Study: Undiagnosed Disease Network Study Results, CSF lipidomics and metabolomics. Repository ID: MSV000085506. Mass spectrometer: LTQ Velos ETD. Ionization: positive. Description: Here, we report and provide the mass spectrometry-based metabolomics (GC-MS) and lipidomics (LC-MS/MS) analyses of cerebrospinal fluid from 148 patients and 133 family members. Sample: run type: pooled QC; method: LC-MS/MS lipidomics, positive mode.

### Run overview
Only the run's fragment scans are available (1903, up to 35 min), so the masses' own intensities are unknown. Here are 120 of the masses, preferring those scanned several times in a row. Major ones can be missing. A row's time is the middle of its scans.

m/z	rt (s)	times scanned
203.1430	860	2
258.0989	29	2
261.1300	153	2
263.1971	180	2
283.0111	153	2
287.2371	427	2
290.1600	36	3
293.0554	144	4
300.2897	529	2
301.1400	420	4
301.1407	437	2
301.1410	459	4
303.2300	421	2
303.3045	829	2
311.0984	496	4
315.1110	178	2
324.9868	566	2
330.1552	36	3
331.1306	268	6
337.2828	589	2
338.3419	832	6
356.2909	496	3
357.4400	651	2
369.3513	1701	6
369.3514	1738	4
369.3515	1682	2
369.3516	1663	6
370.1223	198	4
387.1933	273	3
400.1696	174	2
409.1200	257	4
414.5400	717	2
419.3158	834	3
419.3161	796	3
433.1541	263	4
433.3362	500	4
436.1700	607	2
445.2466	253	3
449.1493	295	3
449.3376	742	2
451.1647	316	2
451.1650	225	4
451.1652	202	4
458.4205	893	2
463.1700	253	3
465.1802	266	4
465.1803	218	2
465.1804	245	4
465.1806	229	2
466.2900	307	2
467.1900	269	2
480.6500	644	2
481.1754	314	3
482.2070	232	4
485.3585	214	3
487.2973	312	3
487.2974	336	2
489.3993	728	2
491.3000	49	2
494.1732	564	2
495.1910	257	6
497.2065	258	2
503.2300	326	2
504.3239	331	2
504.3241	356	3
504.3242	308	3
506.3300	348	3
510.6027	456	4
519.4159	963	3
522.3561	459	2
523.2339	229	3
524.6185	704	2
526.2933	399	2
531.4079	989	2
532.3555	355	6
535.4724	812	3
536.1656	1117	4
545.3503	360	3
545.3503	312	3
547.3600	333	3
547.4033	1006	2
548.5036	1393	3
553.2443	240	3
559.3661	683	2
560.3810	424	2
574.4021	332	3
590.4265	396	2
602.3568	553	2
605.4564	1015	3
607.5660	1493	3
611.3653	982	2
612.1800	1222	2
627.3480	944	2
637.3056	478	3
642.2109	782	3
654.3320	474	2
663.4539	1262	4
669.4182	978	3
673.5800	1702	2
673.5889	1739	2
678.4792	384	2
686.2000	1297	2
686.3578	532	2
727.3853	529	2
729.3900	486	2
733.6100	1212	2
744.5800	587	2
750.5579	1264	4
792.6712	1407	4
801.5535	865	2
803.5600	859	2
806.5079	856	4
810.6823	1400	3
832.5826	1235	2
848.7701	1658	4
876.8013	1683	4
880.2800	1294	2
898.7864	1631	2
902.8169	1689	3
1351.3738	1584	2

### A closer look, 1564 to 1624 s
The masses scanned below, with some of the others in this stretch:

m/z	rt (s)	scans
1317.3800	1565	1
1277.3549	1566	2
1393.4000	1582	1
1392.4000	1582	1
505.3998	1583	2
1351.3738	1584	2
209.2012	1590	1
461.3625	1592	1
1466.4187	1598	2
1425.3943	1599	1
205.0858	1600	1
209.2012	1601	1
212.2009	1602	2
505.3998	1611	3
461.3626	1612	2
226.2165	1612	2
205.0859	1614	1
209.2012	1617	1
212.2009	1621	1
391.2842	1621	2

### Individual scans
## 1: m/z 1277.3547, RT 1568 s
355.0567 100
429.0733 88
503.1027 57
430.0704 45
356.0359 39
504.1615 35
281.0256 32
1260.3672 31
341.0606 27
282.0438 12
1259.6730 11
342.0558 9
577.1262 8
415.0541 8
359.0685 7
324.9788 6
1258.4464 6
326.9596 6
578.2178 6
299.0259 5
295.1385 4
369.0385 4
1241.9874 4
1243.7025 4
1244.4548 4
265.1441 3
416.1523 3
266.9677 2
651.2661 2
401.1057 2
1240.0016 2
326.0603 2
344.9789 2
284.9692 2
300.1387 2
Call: Likely siloxane background ion. A better scan would help confirm this.

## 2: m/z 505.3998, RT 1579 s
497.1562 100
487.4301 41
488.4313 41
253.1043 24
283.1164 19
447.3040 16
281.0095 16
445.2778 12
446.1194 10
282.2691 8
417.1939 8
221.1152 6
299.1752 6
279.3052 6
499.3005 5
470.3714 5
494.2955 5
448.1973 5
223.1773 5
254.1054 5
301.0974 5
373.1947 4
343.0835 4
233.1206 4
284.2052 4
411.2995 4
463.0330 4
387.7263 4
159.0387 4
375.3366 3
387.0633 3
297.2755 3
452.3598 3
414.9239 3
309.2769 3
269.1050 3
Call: Best ion formula, uncertain: C30H53N2O4+. A better scan would help confirm this. Some main peaks are unassigned, so the spectrum may be mixed.

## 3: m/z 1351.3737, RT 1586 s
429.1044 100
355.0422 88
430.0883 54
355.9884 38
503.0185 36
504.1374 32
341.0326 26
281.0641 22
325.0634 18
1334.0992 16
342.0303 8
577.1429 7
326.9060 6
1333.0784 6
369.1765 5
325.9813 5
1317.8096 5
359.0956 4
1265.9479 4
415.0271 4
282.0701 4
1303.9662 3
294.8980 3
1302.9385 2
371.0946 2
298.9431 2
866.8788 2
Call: Likely siloxane background ion. A better scan would help confirm this.

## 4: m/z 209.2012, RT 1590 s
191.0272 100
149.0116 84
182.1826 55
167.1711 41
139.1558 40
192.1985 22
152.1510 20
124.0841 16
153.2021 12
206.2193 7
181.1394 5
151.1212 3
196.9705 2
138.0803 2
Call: The ion is C13H25N2+. A better scan would help confirm this. Some main peaks are unassigned, so the spectrum may be mixed.

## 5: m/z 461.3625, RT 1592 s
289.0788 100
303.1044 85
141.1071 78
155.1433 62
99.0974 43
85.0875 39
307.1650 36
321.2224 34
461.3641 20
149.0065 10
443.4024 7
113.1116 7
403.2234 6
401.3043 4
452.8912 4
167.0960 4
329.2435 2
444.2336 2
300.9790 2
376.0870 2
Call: Best ion formula, uncertain: C29H49O4+. A better scan would help confirm this. Some main peaks are unassigned, so the spectrum may be mixed.

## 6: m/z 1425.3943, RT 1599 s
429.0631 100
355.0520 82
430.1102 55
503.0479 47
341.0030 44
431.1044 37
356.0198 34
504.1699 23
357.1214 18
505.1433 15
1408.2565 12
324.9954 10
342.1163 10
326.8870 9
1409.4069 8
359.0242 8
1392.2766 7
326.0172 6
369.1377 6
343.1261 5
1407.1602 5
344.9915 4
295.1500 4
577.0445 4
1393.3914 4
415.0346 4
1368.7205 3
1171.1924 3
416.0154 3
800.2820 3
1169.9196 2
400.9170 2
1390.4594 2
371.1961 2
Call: Likely siloxane background ion. A better scan would help confirm this.

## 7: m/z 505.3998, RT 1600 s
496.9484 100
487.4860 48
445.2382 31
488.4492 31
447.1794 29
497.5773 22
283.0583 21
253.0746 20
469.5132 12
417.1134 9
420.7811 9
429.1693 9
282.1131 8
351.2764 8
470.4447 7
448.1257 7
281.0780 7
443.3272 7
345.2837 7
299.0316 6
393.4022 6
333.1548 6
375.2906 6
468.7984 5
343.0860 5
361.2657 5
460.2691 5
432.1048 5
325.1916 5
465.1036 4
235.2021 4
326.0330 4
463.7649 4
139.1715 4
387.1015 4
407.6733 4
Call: Best ion formula, uncertain: C30H53N2O4+. A better scan would help confirm this. Some main peaks are unassigned, so the spectrum may be mixed.

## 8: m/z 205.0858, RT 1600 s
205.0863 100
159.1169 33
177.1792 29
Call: Best ion formula, uncertain: C12H13O3+. A better scan would help confirm this.

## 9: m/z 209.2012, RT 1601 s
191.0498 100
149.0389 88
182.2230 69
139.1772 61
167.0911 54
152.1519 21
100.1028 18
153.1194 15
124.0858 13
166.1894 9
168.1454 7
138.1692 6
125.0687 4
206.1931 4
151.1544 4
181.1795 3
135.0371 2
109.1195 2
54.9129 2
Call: Best ion formula, uncertain: C13H25N2+. A better scan would help confirm this. Some main peaks are unassigned, so the spectrum may be mixed.

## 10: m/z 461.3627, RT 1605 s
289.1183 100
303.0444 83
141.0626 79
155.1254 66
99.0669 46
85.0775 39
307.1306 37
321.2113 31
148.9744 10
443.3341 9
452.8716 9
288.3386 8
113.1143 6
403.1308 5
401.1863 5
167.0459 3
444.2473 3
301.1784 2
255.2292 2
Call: Best ion formula, uncertain: C29H49O4+. A better scan would help confirm this. Some main peaks are unassigned, so the spectrum may be mixed.

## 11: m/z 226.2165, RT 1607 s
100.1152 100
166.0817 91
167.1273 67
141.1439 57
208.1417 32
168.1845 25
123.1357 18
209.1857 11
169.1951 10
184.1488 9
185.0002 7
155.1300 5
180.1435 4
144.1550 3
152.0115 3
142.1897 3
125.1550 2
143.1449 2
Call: Best ion formula, uncertain: C14H28NO+. Some main peaks are unassigned, so the spectrum may be mixed.

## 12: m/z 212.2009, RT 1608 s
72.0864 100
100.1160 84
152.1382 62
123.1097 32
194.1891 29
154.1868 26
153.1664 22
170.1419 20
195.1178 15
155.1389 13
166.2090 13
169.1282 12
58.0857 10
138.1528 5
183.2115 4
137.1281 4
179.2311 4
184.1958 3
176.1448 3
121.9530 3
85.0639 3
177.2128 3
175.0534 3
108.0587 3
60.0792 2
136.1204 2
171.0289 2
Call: Best ion formula, uncertain: C13H26NO+. Some main peaks are unassigned, so the spectrum may be mixed.

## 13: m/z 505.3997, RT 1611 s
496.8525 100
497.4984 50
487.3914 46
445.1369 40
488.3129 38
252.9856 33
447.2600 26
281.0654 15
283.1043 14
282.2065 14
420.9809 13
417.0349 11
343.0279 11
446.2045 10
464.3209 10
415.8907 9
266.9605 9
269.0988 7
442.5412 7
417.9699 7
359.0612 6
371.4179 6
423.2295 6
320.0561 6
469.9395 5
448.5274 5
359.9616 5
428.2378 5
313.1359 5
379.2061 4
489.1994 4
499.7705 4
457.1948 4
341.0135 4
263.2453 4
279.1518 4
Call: Best ion formula, uncertain: C30H53N2O4+. A better scan would help confirm this.

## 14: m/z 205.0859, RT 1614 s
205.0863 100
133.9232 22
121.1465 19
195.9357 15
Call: Best ion formula, uncertain: C12H13O3+.

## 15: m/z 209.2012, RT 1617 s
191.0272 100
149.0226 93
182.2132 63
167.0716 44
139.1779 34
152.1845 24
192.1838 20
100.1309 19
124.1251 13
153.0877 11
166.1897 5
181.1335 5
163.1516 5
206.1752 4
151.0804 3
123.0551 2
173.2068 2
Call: Best ion formula, uncertain: C13H25N2+. A better scan would help confirm this. Some main peaks are unassigned, so the spectrum may be mixed.

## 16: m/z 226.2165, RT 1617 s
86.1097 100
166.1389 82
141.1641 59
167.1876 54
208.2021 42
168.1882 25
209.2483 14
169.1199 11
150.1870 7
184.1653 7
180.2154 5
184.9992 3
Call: Best ion formula, uncertain: C14H28NO+.

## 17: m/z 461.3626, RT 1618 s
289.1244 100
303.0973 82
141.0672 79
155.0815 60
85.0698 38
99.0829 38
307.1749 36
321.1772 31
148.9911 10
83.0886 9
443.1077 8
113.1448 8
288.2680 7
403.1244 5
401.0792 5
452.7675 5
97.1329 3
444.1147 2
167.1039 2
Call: Best ion formula, uncertain: C29H49O4+. Another ion of the same compound would help confirm this. Some main peaks are unassigned, so the spectrum may be mixed.

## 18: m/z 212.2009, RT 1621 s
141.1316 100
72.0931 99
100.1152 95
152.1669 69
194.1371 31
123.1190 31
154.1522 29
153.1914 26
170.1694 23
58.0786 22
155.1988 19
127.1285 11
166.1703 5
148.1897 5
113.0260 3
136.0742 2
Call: Best ion formula, uncertain: C13H26NO+. Some main peaks are unassigned, so the spectrum may be mixed.

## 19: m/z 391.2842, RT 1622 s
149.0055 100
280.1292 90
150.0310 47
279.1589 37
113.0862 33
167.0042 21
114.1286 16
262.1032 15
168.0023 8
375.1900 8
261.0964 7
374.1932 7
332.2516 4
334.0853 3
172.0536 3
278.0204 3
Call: Best ion formula, uncertain: C24H39O4+. Some main peaks are unassigned, so the spectrum may be mixed.

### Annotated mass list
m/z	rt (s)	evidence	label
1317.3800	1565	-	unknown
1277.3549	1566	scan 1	probably a siloxane background ion
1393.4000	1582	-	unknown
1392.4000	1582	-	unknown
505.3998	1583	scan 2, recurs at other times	tentatively C30H53N2O4+ (the spectrum may be mixed) (perhaps background, or a peak's tail)
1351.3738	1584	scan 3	probably a siloxane background ion
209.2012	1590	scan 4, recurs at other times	probably C13H25N2+ (the spectrum may be mixed) (perhaps background, or a peak's tail)
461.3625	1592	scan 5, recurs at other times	tentatively C29H49O4+ (the spectrum may be mixed) (perhaps background, or a peak's tail)
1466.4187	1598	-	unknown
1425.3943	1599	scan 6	probably a siloxane background ion
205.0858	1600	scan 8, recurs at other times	tentatively C12H13O3+ (perhaps background, or a peak's tail)
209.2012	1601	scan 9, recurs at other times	tentatively C13H25N2+ (the spectrum may be mixed) (perhaps background, or a peak's tail)
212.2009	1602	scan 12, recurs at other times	tentatively C13H26NO+ (the spectrum may be mixed) (perhaps background, or a peak's tail)
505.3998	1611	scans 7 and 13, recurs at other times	tentatively C30H53N2O4+ (the spectrum may be mixed) (perhaps background, or a peak's tail)
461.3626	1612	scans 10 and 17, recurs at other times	tentatively C29H49O4+ (the spectrum may be mixed) (perhaps background, or a peak's tail)
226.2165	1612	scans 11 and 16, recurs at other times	tentatively C14H28NO+ (the spectrum may be mixed) (perhaps background, or a peak's tail)
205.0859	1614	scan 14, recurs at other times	tentatively C12H13O3+ (perhaps background, or a peak's tail)
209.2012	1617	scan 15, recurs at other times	tentatively C13H25N2+ (the spectrum may be mixed) (perhaps background, or a peak's tail)
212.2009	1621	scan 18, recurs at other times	tentatively C13H26NO+ (the spectrum may be mixed) (perhaps background, or a peak's tail)
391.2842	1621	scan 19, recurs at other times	tentatively C24H39O4+ (the spectrum may be mixed) (perhaps background, or a peak's tail)